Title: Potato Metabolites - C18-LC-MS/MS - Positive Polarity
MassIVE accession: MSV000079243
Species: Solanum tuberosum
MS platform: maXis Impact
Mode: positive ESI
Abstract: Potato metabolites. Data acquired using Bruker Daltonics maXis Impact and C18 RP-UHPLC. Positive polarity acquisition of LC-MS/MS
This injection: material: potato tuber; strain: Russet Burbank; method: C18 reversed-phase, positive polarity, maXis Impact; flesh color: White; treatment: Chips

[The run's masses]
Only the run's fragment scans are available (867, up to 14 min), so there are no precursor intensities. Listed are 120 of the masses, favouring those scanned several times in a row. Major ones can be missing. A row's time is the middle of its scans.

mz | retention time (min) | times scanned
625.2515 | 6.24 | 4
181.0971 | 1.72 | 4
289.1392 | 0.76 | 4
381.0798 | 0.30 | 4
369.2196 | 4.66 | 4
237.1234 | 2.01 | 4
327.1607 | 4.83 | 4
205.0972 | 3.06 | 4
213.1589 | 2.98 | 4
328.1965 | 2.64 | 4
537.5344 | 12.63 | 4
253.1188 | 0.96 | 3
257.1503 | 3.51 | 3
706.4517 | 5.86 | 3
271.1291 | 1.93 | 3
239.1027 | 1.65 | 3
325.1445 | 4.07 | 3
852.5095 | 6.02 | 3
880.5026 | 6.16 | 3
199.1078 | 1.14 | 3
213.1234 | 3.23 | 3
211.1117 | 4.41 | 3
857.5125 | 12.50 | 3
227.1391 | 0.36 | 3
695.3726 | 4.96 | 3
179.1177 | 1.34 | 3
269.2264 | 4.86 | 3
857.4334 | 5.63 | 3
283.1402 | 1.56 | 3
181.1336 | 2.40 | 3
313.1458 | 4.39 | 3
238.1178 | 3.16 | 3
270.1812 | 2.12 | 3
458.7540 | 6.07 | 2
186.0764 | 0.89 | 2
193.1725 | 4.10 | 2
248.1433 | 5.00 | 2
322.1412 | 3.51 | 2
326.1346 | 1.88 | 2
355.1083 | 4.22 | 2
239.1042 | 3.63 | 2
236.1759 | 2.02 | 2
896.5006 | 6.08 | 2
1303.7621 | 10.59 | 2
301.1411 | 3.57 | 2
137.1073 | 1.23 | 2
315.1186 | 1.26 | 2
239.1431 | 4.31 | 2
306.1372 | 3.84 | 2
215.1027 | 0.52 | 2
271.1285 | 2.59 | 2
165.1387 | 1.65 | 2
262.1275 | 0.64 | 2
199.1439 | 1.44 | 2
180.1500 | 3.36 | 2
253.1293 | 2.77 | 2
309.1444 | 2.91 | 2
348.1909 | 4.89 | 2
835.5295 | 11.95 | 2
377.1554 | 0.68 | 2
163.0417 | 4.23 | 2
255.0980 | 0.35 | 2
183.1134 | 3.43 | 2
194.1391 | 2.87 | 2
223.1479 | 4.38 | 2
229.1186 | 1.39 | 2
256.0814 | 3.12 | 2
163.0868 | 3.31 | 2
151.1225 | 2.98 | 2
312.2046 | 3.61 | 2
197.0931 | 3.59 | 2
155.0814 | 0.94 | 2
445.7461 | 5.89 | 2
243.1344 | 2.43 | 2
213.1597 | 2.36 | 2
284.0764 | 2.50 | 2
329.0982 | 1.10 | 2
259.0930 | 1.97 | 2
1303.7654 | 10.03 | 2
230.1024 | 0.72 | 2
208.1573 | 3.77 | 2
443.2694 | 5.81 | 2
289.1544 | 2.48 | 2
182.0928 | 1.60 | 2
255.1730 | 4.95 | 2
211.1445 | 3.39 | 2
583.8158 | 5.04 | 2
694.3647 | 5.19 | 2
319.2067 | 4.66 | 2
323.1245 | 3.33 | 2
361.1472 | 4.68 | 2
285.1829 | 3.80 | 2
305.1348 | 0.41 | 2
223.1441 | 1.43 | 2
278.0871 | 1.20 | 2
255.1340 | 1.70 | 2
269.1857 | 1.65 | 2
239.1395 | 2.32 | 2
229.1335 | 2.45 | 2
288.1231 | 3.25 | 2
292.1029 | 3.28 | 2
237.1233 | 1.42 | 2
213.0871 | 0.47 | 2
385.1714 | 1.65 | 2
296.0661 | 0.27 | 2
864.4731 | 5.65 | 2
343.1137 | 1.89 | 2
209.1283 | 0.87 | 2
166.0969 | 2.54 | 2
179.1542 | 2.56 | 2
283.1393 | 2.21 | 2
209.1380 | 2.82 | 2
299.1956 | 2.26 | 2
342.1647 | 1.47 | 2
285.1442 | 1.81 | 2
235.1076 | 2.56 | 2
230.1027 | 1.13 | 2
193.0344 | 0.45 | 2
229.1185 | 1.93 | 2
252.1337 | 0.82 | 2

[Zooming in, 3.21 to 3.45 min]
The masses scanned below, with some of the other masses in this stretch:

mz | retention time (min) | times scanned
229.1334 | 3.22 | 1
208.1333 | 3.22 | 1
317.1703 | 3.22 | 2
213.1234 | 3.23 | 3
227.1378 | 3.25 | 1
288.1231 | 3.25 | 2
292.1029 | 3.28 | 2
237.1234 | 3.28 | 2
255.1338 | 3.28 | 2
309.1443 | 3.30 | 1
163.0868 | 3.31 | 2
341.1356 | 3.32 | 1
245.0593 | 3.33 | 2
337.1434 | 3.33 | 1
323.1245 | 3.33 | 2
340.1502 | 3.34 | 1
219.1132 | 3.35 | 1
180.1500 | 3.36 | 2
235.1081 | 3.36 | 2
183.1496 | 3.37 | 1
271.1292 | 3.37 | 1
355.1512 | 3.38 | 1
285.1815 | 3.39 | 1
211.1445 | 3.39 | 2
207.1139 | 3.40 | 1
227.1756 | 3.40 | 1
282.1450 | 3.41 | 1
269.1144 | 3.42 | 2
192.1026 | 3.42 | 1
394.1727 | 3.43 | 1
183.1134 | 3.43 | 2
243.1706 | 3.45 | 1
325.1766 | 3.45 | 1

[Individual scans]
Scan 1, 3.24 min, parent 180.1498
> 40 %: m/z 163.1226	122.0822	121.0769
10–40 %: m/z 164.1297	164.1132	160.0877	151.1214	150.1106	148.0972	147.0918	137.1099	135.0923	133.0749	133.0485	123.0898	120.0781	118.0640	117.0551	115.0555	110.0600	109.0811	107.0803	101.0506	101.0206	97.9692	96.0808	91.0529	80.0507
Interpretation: Ion C10H18N3+, likely [M+H]+ of C10H17N3; structure open. Much of the strong signal is not assigned to this ion.

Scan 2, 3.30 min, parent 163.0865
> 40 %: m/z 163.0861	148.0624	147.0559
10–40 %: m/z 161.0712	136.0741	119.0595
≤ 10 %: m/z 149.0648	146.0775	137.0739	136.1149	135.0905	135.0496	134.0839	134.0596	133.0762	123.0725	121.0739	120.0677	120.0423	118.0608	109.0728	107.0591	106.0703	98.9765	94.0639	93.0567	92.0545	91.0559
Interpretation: Composition C9H11N2O+; not identified further. Confidence 0.96.
Fragment ions: m/z 94.0639 C6H8N+ | m/z 107.0591 C6H7N2+ | m/z 119.0595 C7H7N2+ | m/z 133.0762 C8H9N2+ | m/z 134.0596 C8H8NO+ | m/z 147.0559 C8H7N2O+ | m/z 148.0624 C8H8N2O+• | m/z 163.0861 C9H11N2O+ precursor

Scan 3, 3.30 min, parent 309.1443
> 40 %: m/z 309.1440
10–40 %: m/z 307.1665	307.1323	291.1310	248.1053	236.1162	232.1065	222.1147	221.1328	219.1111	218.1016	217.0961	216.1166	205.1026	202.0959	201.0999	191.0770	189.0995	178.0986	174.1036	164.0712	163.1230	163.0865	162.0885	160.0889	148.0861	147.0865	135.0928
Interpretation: Tentative composition C15H21N2O5+. Confidence 0.54.
Fragment ions: m/z 160.0889 C11H12O+• | m/z 163.0865 C9H11N2O+ | m/z 163.1230 C10H15N2+ | m/z 164.0712 C9H10NO2+ | m/z 174.1036 C12H14O+• | m/z 178.0986 C11H14O2+• | m/z 217.0961 C12H13N2O2+ | m/z 218.1016 C9H16NO5+ | m/z 219.1111 C12H15N2O2+ | m/z 236.1162 C12H16N2O3+• | m/z 248.1053 C14H16O4+• | m/z 309.1440 C15H21N2O5+ precursor

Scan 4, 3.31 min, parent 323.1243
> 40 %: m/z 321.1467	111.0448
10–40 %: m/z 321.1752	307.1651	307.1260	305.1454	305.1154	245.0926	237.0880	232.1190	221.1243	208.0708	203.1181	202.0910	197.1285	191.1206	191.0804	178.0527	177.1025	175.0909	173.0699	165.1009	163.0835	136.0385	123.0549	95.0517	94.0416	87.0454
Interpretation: Tentative composition C15H19N2O6+. This ion alone may not settle the call. Confidence 0.75.
Fragment ions: m/z 94.0416 C6H6O+• | m/z 111.0448 C6H7O2+ | m/z 123.0549 C6H7N2O+ | m/z 136.0385 C7H6NO2+ | m/z 165.1009 C9H13N2O+ | m/z 173.0699 C10H9N2O+ | m/z 177.1025 C10H13N2O+ | m/z 191.0804 C10H11N2O2+ | m/z 203.1181 C12H15N2O+ | m/z 237.0880 C11H13N2O4+ | m/z 245.0926 C13H13N2O3+

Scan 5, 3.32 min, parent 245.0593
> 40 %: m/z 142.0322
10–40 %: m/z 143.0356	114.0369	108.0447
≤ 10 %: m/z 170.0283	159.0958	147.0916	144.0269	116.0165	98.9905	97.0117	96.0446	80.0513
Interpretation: Ion C9H13N2O4S+, likely [M+H]+ of C9H12N2O4S; structure open. Confidence 0.83.
Fragment ions: m/z 96.0446 C5H6NO+ | m/z 108.0447 C6H6NO+ | m/z 114.0369 C5H8NS+ | m/z 116.0165 C4H6NOS+ | m/z 142.0322 C6H8NOS+

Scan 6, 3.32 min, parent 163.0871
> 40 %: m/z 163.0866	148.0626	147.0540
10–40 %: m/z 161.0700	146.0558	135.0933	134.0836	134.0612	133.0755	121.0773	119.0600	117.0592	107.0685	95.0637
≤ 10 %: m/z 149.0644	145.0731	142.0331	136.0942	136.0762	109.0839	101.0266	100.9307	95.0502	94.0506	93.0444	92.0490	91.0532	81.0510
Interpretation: Composition C9H11N2O+; not identified further. May be an in-source fragment. Confidence 0.98.
Fragment ions: m/z 91.0532 C7H7+ | m/z 92.0490 C6H6N+ | m/z 93.0444 C5H5N2+ | m/z 95.0502 C6H7O+ | m/z 119.0600 C7H7N2+ | m/z 133.0755 C8H9N2+ | m/z 134.0836 C8H10N2+• | m/z 136.0762 C8H10NO+ | m/z 147.0540 C8H7N2O+ | m/z 148.0626 C8H8N2O+• | m/z 163.0866 C9H11N2O+ precursor

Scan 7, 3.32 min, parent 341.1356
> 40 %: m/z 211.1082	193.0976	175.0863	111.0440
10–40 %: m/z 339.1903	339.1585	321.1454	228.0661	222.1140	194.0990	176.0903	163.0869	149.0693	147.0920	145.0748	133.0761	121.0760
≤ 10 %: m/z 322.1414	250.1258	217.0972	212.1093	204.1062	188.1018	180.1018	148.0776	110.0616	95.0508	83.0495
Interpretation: Not annotated.

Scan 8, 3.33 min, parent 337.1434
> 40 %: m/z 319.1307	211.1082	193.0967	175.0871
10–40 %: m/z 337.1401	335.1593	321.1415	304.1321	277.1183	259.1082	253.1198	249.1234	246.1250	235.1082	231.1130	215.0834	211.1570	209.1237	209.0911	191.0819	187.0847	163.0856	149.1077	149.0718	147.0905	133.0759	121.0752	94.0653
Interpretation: Fragments with one fitting formula: 133.0759 C8H9N2+, 94.0653 C6H8N+. Formula candidates: C13H25N2O6S+ 0.27.

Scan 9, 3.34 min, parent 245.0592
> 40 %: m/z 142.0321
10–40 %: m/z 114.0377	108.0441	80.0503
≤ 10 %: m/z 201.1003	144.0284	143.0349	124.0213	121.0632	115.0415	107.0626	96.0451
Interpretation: Ion C9H13N2O4S+, likely [M+H]+ of C9H12N2O4S; structure open. Confidence 0.81.
Fragment ions: m/z 80.0503 C5H6N+ | m/z 96.0451 C5H6NO+ | m/z 108.0441 C6H6NO+ | m/z 114.0377 C5H8NS+ | m/z 124.0213 C6H6NS+ | m/z 142.0321 C6H8NOS+

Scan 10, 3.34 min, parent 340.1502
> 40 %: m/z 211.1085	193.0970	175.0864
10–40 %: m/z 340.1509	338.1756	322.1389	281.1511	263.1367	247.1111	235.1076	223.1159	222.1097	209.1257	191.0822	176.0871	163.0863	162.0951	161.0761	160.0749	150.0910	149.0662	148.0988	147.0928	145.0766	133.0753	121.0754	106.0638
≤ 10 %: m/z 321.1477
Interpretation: Ion C15H22N3O6+, likely [M+H]+ of C15H21N3O6; structure open. Confidence 0.80.
Fragment ions: m/z 106.0638 C7H8N+ | m/z 121.0754 C7H9N2+ | m/z 133.0753 C8H9N2+ | m/z 145.0766 C9H9N2+ | m/z 148.0988 C9H12N2+• | m/z 150.0910 C9H12NO+ | m/z 160.0749 C10H10NO+ | m/z 163.0863 C9H11N2O+ | m/z 175.0864 C10H11N2O+ | m/z 191.0822 C10H11N2O2+ | m/z 193.0970 C10H13N2O2+ | m/z 211.1085 C10H15N2O3+ | m/z 235.1076 C12H15N2O3+ | m/z 281.1511 C14H21N2O4+ | m/z 322.1389 C15H20N3O5+ | m/z 340.1509 C15H22N3O6+ precursor
Ranked candidates for C15H21N3O6 [M+H]+: NC(=O)CCC(NC(=O)c1ccc(CCC(O)CO)cn1)C(=O)O (in silico): 0.10 | NC(CCC(=O)Nc1ccc(N(CCO)C(=O)CO)cc1)C(=O)O (in silico): 0.03 | something else: 0.87

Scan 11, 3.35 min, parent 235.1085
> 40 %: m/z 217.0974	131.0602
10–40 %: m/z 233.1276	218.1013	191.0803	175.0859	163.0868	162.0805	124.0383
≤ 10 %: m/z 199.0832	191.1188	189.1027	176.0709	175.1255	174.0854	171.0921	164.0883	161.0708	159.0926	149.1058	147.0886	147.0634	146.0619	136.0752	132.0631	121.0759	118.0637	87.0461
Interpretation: Ion C12H15N2O3+, likely [M+H]+ of C12H14N2O3; structure open. Confidence 0.77.
Fragment ions: m/z 121.0759 C7H9N2+ | m/z 124.0383 C6H6NO2+ | m/z 131.0602 C8H7N2+ | m/z 136.0752 C8H10NO+ | m/z 159.0926 C10H11N2+ | m/z 161.0708 C9H9N2O+ | m/z 163.0868 C9H11N2O+ | m/z 171.0921 C11H11N2+ | m/z 175.0859 C10H11N2O+ | m/z 176.0709 C10H10NO2+ | m/z 189.1027 C11H13N2O+ | m/z 191.0803 C10H11N2O2+ | m/z 191.1188 C11H15N2O+ | m/z 217.0974 C12H13N2O2+

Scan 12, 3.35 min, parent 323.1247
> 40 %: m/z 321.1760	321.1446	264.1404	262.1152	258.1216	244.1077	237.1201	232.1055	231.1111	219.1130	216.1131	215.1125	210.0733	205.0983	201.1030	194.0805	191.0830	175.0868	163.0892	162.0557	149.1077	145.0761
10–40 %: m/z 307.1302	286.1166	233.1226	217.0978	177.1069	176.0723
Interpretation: Elutes with scan 10, and the two masses fit one molecule, C15H21N3O6, as [M+H]+ there and [M+H-NH3]+ here. The ion is then C15H19N2O6+.
Fragment ions: m/z 145.0761 C9H9N2+ | m/z 149.1077 C9H13N2+ | m/z 162.0557 C9H8NO2+ | m/z 175.0868 C10H11N2O+ | m/z 194.0805 C10H12NO3+ | m/z 201.1030 C12H13N2O+ | m/z 205.0983 C11H13N2O2+ | m/z 216.1131 C14H16O2+• | m/z 217.0978 C12H13N2O2+ | m/z 219.1130 C12H15N2O2+ | m/z 231.1111 C13H15N2O2+

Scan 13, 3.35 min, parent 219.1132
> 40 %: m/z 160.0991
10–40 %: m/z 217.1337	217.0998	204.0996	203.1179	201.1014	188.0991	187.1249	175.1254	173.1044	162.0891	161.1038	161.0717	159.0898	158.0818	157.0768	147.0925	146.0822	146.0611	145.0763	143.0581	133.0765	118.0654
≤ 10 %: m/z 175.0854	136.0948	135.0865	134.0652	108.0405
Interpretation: Tentative composition C12H15N2O2+. May be an in-source fragment.

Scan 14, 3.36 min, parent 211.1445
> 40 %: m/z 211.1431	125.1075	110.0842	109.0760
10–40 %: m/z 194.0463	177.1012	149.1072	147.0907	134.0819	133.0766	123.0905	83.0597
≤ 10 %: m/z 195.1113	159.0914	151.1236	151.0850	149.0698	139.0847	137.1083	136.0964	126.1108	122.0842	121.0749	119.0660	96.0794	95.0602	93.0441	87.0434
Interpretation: Ion C11H19N2O2+, likely [M+H]+ of C11H18N2O2; structure open. Confidence 0.92.
Fragment ions: m/z 83.0597 C4H7N2+ | m/z 87.0434 C4H7O2+ | m/z 93.0441 C5H5N2+ | m/z 95.0602 C5H7N2+ | m/z 109.0760 C6H9N2+ | m/z 121.0749 C7H9N2+ | m/z 123.0905 C7H11N2+ | m/z 125.1075 C7H13N2+ | m/z 133.0766 C8H9N2+ | m/z 137.1083 C8H13N2+ | m/z 149.0698 C8H9N2O+ | m/z 149.1072 C9H13N2+ | m/z 151.1236 C9H15N2+ | m/z 159.0914 C10H11N2+ | m/z 177.1012 C10H13N2O+ | m/z 195.1113 C10H15N2O2+ | m/z 211.1431 C11H19N2O2+ precursor

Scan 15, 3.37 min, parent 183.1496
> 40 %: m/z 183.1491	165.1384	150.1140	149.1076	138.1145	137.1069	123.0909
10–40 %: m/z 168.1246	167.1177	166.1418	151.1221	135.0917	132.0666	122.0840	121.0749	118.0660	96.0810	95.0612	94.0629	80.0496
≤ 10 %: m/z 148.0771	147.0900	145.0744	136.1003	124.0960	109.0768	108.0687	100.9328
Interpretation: Composition C10H19N2O+; not identified further. Confidence 1.00.
Fragment ions: m/z 80.0496 C5H6N+ | m/z 95.0612 C5H7N2+ | m/z 96.0810 C6H10N+ | m/z 109.0768 C6H9N2+ | m/z 121.0749 C7H9N2+ | m/z 122.0840 C7H10N2+• | m/z 123.0909 C7H11N2+ | m/z 137.1069 C8H13N2+ | m/z 149.1076 C9H13N2+ | m/z 150.1140 C9H14N2+• | m/z 151.1221 C9H15N2+ | m/z 165.1384 C10H17N2+ | m/z 167.1177 C9H15N2O+ | m/z 183.1491 C10H19N2O+ precursor

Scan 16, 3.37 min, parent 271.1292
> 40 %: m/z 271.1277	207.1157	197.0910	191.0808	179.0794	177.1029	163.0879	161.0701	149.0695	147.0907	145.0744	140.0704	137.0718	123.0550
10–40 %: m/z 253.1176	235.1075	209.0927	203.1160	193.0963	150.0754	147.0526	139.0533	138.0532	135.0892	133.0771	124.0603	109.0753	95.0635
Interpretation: Ion C12H19N2O5+, likely [M+H]+ of C12H18N2O5; structure open. Confidence 0.78.
Fragment ions: m/z 109.0753 C6H9N2+ | m/z 123.0550 C6H7N2O+ | m/z 133.0771 C8H9N2+ | m/z 137.0718 C7H9N2O+ | m/z 139.0533 C11H7+ | m/z 140.0704 C7H10NO2+ | m/z 161.0701 C9H9N2O+ | m/z 177.1029 C10H13N2O+ | m/z 191.0808 C10H11N2O2+ | m/z 193.0963 C10H13N2O2+ | m/z 197.0910 C9H13N2O3+ | m/z 209.0927 C10H13N2O3+ | m/z 235.1075 C12H15N2O3+ | m/z 253.1176 C12H17N2O4+ | m/z 271.1277 C12H19N2O5+ precursor
Ranked candidates for C12H18N2O5 [M+H]+: 6-(phenylhydrazinylidene)hexane-1,2,3,4,5-pentol, OCC(O)C(O)C(O)C(O)C=NNc1ccccc1: 0.13 | OCC(O)C=Cc1cnc(CC(O)C(O)CO)cn1: 0.03 | something else: 0.84

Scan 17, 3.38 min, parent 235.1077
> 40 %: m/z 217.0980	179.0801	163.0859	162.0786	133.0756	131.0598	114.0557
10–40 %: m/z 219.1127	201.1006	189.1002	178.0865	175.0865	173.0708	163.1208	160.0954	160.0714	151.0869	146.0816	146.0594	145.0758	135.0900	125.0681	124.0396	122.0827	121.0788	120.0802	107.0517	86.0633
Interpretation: Composition C12H15N2O3+; not identified further. Confidence 0.97.
Fragment ions: m/z 114.0557 C5H8NO2+ | m/z 120.0802 C8H10N+ | m/z 122.0827 C7H10N2+• | m/z 124.0396 C6H6NO2+ | m/z 131.0598 C8H7N2+ | m/z 133.0756 C8H9N2+ | m/z 145.0758 C9H9N2+ | m/z 146.0594 C9H8NO+ | m/z 146.0816 C6H12NO3+ | m/z 151.0869 C8H11N2O+ | m/z 162.0786 C9H10N2O+• | m/z 163.0859 C9H11N2O+ | m/z 173.0708 C10H9N2O+ | m/z 175.0865 C10H11N2O+ | m/z 178.0865 C10H12NO2+ | m/z 179.0801 C9H11N2O2+ | m/z 217.0980 C12H13N2O2+

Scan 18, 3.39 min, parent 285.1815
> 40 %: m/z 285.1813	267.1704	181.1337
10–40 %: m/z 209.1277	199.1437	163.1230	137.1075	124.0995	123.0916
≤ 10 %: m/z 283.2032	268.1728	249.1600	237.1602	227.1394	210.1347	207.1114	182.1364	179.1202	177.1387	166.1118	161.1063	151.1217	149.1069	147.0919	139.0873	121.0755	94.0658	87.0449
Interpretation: Composition C14H25N2O4+; not identified further. Confidence 0.91.
Fragment ions: m/z 87.0449 C4H7O2+ | m/z 94.0658 C6H8N+ | m/z 123.0916 C7H11N2+ | m/z 137.1075 C8H13N2+ | m/z 139.0873 C7H11N2O+ | m/z 149.1069 C9H13N2+ | m/z 151.1217 C9H15N2+ | m/z 163.1230 C10H15N2+ | m/z 177.1387 C11H17N2+ | m/z 181.1337 C10H17N2O+ | m/z 199.1437 C10H19N2O2+ | m/z 207.1114 C11H15N2O2+ | m/z 209.1277 C11H17N2O2+ | m/z 227.1394 C11H19N2O3+ | m/z 237.1602 C13H21N2O2+ | m/z 249.1600 C14H21N2O2+ | m/z 267.1704 C14H23N2O3+ | m/z 285.1813 C14H25N2O4+ precursor

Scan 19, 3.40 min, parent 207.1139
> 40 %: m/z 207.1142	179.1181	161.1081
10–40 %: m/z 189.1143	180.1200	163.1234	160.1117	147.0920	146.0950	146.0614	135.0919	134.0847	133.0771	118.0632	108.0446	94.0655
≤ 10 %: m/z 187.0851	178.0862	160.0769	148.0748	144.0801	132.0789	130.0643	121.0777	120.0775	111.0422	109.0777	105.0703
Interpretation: Ion C11H15N2O2+, likely [M+H]+ of C11H14N2O2; structure open. Confidence 0.86.
Fragment ions: m/z 94.0655 C6H8N+ | m/z 105.0703 C8H9+ | m/z 108.0446 C6H6NO+ | m/z 130.0643 C9H8N+ | m/z 133.0771 C8H9N2+ | m/z 134.0847 C8H10N2+• | m/z 144.0801 C10H10N+ | m/z 148.0748 C9H10NO+ | m/z 161.1081 C10H13N2+ | m/z 163.1234 C10H15N2+ | m/z 178.0862 C10H12NO2+ | m/z 179.1181 C10H15N2O+ | m/z 207.1142 C11H15N2O2+ precursor

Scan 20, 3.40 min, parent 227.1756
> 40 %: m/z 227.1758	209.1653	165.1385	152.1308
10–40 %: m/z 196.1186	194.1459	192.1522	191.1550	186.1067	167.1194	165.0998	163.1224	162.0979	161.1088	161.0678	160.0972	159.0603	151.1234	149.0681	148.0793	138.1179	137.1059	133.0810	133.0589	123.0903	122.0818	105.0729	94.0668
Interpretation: Tentative composition C12H23N2O2+.

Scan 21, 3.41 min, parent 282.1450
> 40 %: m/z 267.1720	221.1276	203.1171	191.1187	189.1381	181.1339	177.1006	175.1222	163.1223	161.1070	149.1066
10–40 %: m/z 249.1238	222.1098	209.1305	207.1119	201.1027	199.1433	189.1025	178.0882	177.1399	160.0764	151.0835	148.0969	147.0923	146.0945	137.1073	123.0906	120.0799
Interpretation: Losses from the precursor: C2H5NO2 to 207.1119. Fragments with one fitting formula: 161.1070 C10H13N2+, 148.0969 C6H14NO3+, 137.1073 C8H13N2+.

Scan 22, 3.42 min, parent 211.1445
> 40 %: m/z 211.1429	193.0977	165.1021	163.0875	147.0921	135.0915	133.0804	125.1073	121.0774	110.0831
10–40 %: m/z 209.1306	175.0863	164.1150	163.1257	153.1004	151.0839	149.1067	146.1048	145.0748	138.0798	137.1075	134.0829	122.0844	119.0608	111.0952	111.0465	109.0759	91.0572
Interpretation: Ion C11H19N2O2+, likely [M+H]+ of C11H18N2O2; structure open. This scan alone may not settle the call. Confidence 0.88.
Fragment ions: m/z 109.0759 C6H9N2+ | m/z 122.0844 C7H10N2+• | m/z 125.1073 C7H13N2+ | m/z 134.0829 C8H10N2+• | m/z 137.1075 C8H13N2+ | m/z 138.0798 C7H10N2O+• | m/z 145.0748 C9H9N2+ | m/z 149.1067 C9H13N2+ | m/z 163.0875 C9H11N2O+ | m/z 165.1021 C9H13N2O+ | m/z 211.1429 C11H19N2O2+ precursor

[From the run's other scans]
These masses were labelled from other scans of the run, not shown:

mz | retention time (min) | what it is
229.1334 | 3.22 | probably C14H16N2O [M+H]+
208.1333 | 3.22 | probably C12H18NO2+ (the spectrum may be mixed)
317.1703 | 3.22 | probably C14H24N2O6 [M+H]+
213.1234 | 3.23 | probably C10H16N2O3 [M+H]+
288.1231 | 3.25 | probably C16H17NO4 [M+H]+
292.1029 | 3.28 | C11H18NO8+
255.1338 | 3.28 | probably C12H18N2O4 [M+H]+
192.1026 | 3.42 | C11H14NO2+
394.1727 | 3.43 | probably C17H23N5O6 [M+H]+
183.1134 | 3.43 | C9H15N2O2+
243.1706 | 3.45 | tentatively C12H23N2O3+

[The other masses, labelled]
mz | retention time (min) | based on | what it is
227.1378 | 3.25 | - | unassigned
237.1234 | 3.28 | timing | probably [M+H-H2O]+ of the molecule that gives 255.1338 (C12H18N2O4)
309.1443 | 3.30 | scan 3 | tentatively C15H21N2O5+
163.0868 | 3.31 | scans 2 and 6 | C9H11N2O+
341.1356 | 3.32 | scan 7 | unassigned
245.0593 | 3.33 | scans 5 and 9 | probably C9H12N2O4S [M+H]+
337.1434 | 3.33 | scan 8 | unassigned
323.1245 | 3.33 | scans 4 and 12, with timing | probably [M+H-NH3]+ of the molecule that gives 340.1502 (C15H21N3O6)
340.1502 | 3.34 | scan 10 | probably C15H21N3O6 [M+H]+
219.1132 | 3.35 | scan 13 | tentatively C12H15N2O2+
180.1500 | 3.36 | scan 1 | probably C10H17N3 [M+H]+ (the spectrum may be mixed)
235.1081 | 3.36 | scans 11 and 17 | probably C12H14N2O3 [M+H]+
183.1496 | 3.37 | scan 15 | C10H19N2O+
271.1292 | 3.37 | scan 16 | probably C12H18N2O5 [M+H]+
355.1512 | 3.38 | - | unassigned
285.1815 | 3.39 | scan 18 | C14H25N2O4+
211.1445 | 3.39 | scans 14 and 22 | probably C11H18N2O2 [M+H]+
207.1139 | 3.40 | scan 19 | probably C11H14N2O2 [M+H]+
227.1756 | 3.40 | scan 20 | tentatively C12H23N2O2+
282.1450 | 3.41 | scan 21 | unassigned
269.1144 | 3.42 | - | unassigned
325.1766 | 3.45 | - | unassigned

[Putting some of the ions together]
- At 3.28 min, 2 masses probably come from one molecule, C12H18N2O4: 255.1338 [M+H]+ and 237.1234 [M+H-H2O]+.
- At 3.34 min, 2 masses probably come from one molecule, C15H21N3O6: 340.1502 [M+H]+ and 323.1245 [M+H-NH3]+.